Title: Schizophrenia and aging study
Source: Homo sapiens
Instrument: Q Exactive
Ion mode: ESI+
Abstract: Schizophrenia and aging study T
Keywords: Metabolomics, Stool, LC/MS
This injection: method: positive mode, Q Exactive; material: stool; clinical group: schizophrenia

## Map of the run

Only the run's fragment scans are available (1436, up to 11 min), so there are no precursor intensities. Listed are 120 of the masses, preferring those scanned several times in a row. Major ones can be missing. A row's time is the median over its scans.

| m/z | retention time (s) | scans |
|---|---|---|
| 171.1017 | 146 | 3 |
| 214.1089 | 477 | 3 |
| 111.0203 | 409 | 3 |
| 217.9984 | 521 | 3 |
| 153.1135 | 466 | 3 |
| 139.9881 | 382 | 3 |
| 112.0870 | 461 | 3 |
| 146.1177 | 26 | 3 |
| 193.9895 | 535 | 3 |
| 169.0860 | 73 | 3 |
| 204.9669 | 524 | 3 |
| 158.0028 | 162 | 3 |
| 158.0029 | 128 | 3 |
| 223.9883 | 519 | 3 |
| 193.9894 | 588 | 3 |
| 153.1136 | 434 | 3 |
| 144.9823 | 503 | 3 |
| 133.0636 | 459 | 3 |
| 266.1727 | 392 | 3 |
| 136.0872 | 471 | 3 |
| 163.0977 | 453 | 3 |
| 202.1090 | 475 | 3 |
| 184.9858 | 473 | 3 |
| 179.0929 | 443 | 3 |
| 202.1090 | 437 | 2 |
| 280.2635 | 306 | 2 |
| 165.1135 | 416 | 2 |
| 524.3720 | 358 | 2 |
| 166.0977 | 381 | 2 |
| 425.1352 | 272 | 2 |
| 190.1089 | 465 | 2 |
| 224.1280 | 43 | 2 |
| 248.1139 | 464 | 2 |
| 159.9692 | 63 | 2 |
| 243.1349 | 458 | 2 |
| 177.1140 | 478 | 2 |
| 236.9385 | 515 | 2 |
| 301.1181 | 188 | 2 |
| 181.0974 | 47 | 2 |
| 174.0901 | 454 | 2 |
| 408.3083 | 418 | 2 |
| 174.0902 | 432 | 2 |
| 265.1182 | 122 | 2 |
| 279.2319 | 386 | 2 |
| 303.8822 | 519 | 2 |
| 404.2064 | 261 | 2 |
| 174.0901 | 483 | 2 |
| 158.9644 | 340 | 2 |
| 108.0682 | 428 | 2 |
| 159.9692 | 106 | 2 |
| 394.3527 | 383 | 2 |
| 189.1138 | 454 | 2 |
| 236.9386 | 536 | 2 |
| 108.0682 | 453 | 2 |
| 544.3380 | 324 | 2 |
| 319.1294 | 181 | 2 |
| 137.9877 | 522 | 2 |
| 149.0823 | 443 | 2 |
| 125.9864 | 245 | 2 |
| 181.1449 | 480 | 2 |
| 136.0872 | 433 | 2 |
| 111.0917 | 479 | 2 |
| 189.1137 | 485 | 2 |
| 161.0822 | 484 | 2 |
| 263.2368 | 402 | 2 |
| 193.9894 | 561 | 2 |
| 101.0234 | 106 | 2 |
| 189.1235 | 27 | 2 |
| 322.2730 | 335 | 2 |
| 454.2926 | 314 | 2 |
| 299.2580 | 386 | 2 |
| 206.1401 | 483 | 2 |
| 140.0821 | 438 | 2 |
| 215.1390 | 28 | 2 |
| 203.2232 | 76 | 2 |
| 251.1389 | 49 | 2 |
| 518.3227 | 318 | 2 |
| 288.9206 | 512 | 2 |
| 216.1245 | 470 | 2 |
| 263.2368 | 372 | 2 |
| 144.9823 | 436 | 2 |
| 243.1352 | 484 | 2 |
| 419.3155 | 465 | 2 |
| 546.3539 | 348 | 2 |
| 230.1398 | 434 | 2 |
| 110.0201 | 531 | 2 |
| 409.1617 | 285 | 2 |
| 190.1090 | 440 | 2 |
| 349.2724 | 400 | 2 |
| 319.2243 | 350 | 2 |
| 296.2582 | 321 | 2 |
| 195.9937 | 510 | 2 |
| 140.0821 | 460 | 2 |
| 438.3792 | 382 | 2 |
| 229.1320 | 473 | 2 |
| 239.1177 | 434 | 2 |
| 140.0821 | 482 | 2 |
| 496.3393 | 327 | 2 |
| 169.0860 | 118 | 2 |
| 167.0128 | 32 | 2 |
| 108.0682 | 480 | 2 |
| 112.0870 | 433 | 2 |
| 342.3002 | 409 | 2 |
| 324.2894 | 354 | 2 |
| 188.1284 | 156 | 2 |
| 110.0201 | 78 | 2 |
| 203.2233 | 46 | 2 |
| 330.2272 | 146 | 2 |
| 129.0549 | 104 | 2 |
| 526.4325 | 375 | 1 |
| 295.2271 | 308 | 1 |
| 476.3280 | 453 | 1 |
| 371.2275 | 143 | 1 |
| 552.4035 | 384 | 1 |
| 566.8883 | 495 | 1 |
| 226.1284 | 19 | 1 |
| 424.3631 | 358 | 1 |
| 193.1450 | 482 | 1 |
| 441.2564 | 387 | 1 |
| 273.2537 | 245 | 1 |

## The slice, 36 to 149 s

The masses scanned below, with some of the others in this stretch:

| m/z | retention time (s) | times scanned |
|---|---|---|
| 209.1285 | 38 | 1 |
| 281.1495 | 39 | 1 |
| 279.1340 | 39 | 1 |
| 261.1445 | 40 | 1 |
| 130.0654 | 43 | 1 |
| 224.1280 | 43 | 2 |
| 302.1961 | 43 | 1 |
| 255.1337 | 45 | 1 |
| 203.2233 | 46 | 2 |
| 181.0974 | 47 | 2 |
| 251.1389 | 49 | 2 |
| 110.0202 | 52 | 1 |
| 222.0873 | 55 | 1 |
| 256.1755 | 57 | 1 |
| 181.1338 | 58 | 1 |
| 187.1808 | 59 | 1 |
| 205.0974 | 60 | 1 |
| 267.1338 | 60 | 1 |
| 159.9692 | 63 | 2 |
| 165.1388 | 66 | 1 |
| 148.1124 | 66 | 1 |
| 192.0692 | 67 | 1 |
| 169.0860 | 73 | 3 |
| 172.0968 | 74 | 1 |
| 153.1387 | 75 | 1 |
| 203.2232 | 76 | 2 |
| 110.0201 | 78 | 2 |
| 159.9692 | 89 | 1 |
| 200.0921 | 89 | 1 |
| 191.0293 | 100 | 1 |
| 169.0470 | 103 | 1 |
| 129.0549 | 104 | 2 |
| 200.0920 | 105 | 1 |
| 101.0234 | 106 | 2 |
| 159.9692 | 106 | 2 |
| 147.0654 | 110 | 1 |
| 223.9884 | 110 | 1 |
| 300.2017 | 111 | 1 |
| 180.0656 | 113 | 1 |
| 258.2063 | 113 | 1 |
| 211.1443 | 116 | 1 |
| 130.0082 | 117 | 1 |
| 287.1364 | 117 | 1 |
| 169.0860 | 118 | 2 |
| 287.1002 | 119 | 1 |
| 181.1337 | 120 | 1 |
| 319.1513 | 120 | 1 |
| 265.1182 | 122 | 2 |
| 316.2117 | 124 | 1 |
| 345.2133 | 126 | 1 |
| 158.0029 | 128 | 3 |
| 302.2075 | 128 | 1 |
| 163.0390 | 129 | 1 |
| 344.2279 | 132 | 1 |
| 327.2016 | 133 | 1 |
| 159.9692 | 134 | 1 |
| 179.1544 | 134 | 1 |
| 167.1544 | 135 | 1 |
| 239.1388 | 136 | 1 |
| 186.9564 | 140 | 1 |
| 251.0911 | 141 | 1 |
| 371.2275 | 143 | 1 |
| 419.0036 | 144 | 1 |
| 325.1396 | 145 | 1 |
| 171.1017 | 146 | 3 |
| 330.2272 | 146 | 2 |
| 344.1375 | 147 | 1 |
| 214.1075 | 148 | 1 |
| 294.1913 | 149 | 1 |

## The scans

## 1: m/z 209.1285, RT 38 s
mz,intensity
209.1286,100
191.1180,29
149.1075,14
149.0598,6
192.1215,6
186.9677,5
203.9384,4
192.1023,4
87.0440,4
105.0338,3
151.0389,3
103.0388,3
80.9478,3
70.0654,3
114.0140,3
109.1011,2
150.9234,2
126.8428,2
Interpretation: Peaks explained: 192.1023 C11H14NO2+, 191.1180 C11H15N2O+, 149.1075 C9H13N2+, 149.0598 C9H9O2+, 105.0338 C7H5O+, 87.0440 C4H7O2+. Composition C11H17N2O2+; not identified further.

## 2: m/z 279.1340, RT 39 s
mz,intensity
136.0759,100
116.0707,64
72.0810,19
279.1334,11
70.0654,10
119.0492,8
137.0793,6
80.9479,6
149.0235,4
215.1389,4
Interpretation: Fragments: 136.0759 C8H10NO+, 116.0707 C5H10NO2+. [M+H]+ of tyrosyl-proline (C14H18N2O4); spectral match. C(=O)(C(N)Cc1ccc(O)cc1)N1CCCC1C(=O)O. Class: Carboxylic acids and derivatives.

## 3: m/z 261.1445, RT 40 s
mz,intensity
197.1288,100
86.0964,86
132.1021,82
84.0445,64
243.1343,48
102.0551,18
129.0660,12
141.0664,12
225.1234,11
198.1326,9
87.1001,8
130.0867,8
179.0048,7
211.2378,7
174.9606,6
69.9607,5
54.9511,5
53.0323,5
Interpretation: Peaks explained: 197.1288 C10H17N2O2+, 132.1021 C6H14NO2+, 86.0964 C5H12N+, 84.0445 C4H6NO+. Likely formula C11H20N2O5 ([M+H]+, ion C11H21N2O5+). Class: Carboxylic acids and derivatives.
Structure candidates for C11H20N2O5 [M+H]+, most likely first: Glu-Leu, CC(C)CC(NC(=O)C(N)CCC(=O)O)C(=O)O, p=0.50; glutamylisoleucine, CCC(C)C(NC(=O)C(N)CCC(=O)O)C(=O)O, p=0.04; none of these, p=0.46

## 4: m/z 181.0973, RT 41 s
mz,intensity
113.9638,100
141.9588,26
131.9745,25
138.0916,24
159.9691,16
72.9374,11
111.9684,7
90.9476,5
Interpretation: Losses from the precursor: HNCO to 138.0916. Composition C9H13N2O2+; not identified further. Some main peaks are unassigned, so the spectrum may be mixed.

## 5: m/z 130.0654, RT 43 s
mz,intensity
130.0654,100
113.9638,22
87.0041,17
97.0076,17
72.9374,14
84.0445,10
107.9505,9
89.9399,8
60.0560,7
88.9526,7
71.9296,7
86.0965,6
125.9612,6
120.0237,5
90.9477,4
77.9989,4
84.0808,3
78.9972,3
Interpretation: Ion formula probably C9H8N+. This spectrum alone may not be enough to confirm it.

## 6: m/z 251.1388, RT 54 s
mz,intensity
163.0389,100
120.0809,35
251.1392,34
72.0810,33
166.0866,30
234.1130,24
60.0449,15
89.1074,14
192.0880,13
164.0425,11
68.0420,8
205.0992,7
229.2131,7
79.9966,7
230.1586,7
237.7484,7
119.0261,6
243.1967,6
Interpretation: Losses from the precursor: NH3 to 234.1130. Assigned product ions: 166.0866 C9H12NO2+, 163.0389 C9H7O3+, 120.0809 C8H10N+, 72.0810 C4H10N+. [M+H]+ of C13H18N2O3; best candidate, uncertain: Caffeoyl putrescin, NCCCCNC(=O)C=Cc1ccc(O)c(O)c1. Class: Cinnamic acids and derivatives.
Structure candidates for C13H18N2O3 [M+H]+, most likely first: Caffeoyl putrescin, NCCCCNC(=O)C=Cc1ccc(O)c(O)c1, p=0.64; 4,4-diamino-1-(3,4-dihydroxyphenyl)hept-1-en-3-one, CCCC(N)(N)C(=O)C=Cc1ccc(O)c(O)c1, p=0.04; none of these, p=0.32

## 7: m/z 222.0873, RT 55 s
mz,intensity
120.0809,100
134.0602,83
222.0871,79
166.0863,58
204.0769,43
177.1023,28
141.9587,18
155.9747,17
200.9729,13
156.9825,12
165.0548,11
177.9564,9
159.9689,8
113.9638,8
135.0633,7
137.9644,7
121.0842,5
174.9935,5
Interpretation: Losses from the precursor: H2O to 204.0769. Fragment formulas: 166.0863 C9H12NO2+, 134.0602 C8H8NO+, 120.0809 C8H10N+. Ion formula probably C10H12N3O3+.

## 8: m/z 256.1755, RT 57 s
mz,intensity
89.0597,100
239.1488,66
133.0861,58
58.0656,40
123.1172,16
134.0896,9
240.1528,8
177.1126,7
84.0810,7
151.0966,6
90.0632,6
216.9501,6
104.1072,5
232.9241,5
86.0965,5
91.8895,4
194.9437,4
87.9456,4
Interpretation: Assigned ions: 239.1488 C10H23O6+, 133.0861 C6H13O3+, 89.0597 C4H9O2+. Composition C10H26NO6+; not identified further. Class: Organooxygen compounds.

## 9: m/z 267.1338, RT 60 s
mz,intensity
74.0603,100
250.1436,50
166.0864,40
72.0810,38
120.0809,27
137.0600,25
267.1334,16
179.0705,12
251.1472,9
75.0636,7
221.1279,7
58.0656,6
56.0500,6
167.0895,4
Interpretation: Assigned product ions: 166.0864 C9H12NO2+, 74.0603 C3H8NO+, 72.0810 C4H10N+. Likely H-Thr-Phe-OH, CC(O)C(N)C(=O)NC(Cc1ccccc1)C(=O)O or a close isomer (C13H18N2O4, [M+H]+). Class: Carboxylic acids and derivatives.

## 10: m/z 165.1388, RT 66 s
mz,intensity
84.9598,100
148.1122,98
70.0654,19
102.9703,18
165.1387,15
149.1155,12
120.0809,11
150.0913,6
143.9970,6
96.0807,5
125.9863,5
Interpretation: Losses from the precursor: NH3 to 148.1122, C2H7N to 120.0809. Composition C10H17N2+; not identified further.

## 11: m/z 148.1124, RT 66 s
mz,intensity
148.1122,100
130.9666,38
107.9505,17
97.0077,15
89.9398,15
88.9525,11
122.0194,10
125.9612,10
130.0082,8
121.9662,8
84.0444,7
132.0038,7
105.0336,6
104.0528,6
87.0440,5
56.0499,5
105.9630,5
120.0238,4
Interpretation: Small ions: 56.0499 C3H6N+. No formula scored well. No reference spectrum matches.

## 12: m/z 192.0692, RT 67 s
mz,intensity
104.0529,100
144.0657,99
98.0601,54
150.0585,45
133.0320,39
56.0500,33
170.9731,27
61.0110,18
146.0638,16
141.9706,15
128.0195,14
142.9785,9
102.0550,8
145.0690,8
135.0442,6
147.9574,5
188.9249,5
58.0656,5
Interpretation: Neutral losses: CH4S (methanethiol) to 144.0657. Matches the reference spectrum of N-acetyl-dl-methionine. Formula C7H13NO3S, ion [M+H]+, structure CSCCC(NC(C)=O)C(=O)O. The isomer CCCC(=O)NC(CS)C(=O)O fits about as well. Compound class: Carboxylic acids and derivatives.

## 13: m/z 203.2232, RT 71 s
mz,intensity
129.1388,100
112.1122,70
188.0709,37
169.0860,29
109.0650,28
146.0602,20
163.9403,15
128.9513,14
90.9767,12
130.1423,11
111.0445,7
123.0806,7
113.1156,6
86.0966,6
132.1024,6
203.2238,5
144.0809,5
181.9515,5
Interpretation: Ion formula probably C10H27N4+. This spectrum alone may not be enough to confirm it. Some main peaks are unassigned, so the spectrum may be mixed.

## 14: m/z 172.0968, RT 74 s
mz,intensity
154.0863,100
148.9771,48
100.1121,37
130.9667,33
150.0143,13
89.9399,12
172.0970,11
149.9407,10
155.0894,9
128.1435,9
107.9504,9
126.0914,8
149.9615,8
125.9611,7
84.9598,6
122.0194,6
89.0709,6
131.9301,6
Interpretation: Peaks explained: 154.0863 C8H12NO2+, 126.0914 C7H12NO+, 100.1121 C6H14N+. Likely formula C8H13NO3 ([M+H]+, ion C8H14NO3+).

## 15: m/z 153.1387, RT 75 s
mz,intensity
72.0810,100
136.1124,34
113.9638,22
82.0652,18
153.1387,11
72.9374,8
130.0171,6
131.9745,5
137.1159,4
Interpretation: Composition C9H17N2+; not identified further. This ion alone may not settle the call.

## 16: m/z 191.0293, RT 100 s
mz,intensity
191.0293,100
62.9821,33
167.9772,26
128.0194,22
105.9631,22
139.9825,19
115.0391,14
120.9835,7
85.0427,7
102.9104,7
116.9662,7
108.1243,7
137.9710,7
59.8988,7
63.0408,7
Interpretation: Reads as inorganic or metal-containing ion.

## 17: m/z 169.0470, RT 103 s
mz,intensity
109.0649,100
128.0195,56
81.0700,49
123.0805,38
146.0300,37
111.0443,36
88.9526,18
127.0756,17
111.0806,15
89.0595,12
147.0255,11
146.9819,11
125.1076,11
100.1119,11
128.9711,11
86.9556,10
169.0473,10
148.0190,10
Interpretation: Composition C6H10NaO4+; not identified further. This ion alone may not settle the call. Some main peaks are unassigned, so the spectrum may be mixed.

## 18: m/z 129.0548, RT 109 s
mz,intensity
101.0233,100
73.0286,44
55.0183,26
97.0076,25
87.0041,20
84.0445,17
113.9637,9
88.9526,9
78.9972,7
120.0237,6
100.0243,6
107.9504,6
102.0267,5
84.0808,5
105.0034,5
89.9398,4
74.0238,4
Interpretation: Losses from the precursor: C2H4 to 101.0233. Ion formula probably C6H9O3+. This ion alone may not settle the call.

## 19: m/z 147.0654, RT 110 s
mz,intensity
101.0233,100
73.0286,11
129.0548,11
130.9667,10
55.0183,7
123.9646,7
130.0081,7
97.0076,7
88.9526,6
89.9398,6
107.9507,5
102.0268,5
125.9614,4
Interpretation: Losses from the precursor: H2O to 129.0548, C2H6O to 101.0233. Fragments: 129.0548 C6H9O3+, 101.0233 C4H5O3+, 73.0286 C3H5O2+, 55.0183 C3H3O+. [M+H]+ of C6H10O4, probably 4-Ethoxy-4-oxobutanoic acid, CCOC(=O)CCC(=O)O.
Structure candidates for C6H10O4 [M+H]+, most likely first: 4-Ethoxy-4-oxobutanoic acid, CCOC(=O)CCC(=O)O, p=0.71; none of these, p=0.29

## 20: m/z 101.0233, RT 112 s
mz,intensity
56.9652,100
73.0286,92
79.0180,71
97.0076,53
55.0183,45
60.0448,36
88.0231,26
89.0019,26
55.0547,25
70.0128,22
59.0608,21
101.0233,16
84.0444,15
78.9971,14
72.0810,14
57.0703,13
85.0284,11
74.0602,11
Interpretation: Losses from the precursor: CO to 73.0286, CH2O2 to 55.0183. Peaks explained: 73.0286 C3H5O2+, 55.0183 C3H3O+. Composition C4H5O3+; not identified further. Possibly formed in the source. Some main peaks are unassigned, so the spectrum may be mixed.

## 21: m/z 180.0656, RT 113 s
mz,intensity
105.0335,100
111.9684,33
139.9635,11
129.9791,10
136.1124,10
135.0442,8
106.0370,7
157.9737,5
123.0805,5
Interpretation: Fragment formulas: 135.0442 C8H7O2+, 105.0335 C7H5O+. Composition C9H10NO3+; not identified further. Class: Benzene and substituted derivatives.

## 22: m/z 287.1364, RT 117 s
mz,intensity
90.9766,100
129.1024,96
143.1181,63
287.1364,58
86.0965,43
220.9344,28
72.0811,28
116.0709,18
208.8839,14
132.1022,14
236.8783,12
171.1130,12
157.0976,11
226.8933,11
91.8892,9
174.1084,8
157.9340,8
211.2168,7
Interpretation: Composition C14H20N2NaO3+; not identified further. Class: Carboxylic acids and derivatives. This ion alone may not settle the call.

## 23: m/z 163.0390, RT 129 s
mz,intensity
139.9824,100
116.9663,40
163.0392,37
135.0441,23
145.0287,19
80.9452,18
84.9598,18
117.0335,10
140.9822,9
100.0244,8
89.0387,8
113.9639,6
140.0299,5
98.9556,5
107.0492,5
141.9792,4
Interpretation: Losses from the precursor: H2O to 145.0287, CO to 135.0441, CH2O2 to 117.0335. Assigned product ions: 145.0287 C9H5O2+, 135.0441 C8H7O2+, 117.0335 C8H5O+, 89.0387 C7H5+. Ion formula probably C9H7O3+. Some main peaks are unassigned, so the spectrum may be mixed.

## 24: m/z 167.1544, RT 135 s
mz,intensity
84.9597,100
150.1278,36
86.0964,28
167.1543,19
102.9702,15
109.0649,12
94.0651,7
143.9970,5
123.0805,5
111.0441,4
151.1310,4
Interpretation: Losses from the precursor: NH3 to 150.1278. Assigned product ions: 150.1278 C10H16N+, 94.0651 C6H8N+, 86.0964 C5H12N+. Composition C10H19N2+; not identified further. Some main peaks are unassigned, so the spectrum may be mixed.

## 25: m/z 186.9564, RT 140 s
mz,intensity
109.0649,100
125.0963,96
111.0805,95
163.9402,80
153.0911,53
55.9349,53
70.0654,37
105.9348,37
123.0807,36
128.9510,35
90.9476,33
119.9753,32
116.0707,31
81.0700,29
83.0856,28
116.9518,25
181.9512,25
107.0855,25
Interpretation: No formula scored well. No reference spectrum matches.

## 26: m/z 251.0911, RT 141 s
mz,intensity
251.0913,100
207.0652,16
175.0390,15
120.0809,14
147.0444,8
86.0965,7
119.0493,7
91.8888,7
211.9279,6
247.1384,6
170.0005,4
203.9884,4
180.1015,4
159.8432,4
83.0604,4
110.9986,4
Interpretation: Losses from the precursor: C5H8O4 to 119.0493. Small ions: 120.0809 C8H10N+, 86.0965 C5H12N+, 83.0604 C4H7N2+. No formula scored well. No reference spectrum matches.

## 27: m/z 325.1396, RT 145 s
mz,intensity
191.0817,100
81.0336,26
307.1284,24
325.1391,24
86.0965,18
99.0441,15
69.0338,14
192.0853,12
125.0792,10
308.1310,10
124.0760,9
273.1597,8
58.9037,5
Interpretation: Losses from the precursor: H2O to 307.1284. Fragment formulas: 191.0817 C10H11N2O2+, 81.0336 C5H5O+. [M+H]+ of C15H20N2O6, probably Quinoxalinedione + 2Methyl +, Cc1cc2[nH]c(=O)c(=O)n(CC(O)C(O)C(O)CO)c2cc1C. Class: Diazanaphthalenes.
Structure candidates for C15H20N2O6 [M+H]+, most likely first: Quinoxalinedione + 2Methyl +, Cc1cc2[nH]c(=O)c(=O)n(CC(O)C(O)C(O)CO)c2cc1C, p=0.80; none of these, p=0.20

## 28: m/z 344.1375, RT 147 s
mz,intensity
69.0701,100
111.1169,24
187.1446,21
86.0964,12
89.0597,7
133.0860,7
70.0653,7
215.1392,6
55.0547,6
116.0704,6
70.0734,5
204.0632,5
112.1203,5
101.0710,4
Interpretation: Likely formula C12H22O8S ([M+NH4]+, ion C12H26NO8S+). This ion alone may not settle the call.

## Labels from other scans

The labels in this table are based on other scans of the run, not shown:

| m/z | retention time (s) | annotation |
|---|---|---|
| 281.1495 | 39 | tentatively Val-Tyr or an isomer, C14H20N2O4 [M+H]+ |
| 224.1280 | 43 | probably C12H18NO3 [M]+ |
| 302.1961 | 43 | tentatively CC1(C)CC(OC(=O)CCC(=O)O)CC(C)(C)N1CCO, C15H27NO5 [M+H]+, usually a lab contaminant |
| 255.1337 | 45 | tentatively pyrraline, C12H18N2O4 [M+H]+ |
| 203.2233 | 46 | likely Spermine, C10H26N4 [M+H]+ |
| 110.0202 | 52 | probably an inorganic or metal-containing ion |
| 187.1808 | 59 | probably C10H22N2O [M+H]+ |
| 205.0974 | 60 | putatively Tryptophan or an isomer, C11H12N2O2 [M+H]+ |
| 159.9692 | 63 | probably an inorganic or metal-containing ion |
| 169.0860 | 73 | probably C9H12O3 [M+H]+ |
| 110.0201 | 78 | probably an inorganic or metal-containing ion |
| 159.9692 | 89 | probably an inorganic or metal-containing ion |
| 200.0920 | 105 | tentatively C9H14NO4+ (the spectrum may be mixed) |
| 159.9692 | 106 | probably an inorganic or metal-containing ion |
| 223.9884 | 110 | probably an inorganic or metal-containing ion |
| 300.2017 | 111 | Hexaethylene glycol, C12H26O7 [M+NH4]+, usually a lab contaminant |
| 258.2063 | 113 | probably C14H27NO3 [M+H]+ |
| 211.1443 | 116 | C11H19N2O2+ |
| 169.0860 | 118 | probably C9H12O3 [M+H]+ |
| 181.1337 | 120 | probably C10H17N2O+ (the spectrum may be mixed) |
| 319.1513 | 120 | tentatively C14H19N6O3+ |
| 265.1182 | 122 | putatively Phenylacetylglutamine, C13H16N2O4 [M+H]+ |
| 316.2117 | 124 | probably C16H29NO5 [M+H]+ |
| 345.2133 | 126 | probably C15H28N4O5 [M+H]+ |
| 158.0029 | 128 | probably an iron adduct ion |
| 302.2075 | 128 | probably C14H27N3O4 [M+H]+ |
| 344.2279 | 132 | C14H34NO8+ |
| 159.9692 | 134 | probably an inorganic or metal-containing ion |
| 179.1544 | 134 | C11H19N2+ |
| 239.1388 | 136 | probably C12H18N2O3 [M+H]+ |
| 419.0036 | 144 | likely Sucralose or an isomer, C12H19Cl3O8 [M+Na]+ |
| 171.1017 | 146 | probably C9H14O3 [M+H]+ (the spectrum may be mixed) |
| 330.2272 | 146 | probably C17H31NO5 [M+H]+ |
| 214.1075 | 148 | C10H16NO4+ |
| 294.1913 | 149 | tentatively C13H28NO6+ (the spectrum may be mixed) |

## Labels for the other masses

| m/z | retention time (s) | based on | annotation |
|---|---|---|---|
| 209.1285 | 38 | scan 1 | C11H17N2O2+ |
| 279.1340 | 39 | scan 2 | putatively tyrosyl-proline, C14H18N2O4 [M+H]+ |
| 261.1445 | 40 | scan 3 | probably C11H20N2O5 [M+H]+ |
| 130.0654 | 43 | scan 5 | tentatively C9H8N+ |
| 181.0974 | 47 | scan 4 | probably C9H13N2O2+ (the spectrum may be mixed) |
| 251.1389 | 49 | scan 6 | tentatively Caffeoyl putrescin, C13H18N2O3 [M+H]+ |
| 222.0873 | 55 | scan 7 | tentatively C10H12N3O3+ |
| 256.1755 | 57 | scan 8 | C10H26NO6+ |
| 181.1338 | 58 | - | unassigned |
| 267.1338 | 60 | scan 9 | likely H-Thr-Phe-OH or an isomer, C13H18N2O4 [M+H]+ |
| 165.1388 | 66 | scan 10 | probably C10H17N2+ |
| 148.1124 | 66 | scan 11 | unassigned |
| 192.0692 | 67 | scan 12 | putatively N-acetyl-dl-methionine or an isomer, C7H13NO3S [M+H]+ |
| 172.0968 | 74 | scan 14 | probably C8H13NO3 [M+H]+ |
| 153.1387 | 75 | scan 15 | probably C9H17N2+ |
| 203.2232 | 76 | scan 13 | tentatively C10H27N4+ (the spectrum may be mixed) |
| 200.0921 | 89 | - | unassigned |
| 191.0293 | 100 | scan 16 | probably an inorganic or metal-containing ion |
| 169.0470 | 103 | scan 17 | probably C6H10NaO4+ (the spectrum may be mixed) |
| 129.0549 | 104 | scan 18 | tentatively C6H9O3+ |
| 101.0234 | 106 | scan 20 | probably C4H5O3+ (the spectrum may be mixed) |
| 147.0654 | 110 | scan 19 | likely 4-Ethoxy-4-oxobutanoic acid, C6H10O4 [M+H]+ |
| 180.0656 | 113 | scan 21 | C9H10NO3+ |
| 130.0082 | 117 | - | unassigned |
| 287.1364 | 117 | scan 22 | probably C14H20N2NaO3+ |
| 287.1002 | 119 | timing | probably [M+Na]+ of the molecule that gives 265.1182 (putatively Phenylacetylglutamine) |
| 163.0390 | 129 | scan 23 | tentatively C9H7O3+ (the spectrum may be mixed) |
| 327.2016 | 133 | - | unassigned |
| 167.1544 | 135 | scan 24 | probably C10H19N2+ (the spectrum may be mixed) |
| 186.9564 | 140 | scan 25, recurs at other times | unassigned (perhaps background, or a peak's tail) |
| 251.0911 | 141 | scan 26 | unassigned |
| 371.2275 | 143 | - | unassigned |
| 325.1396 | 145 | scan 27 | likely Quinoxalinedione + 2Methyl +, C15H20N2O6 [M+H]+ |
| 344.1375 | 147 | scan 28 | probably C12H22O8S [M+NH4]+ |

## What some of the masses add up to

- At 122 s, 2 masses probably come from one molecule, putatively Phenylacetylglutamine (C13H16N2O4): 265.1182 [M+H]+ and 287.1002 [M+Na]+.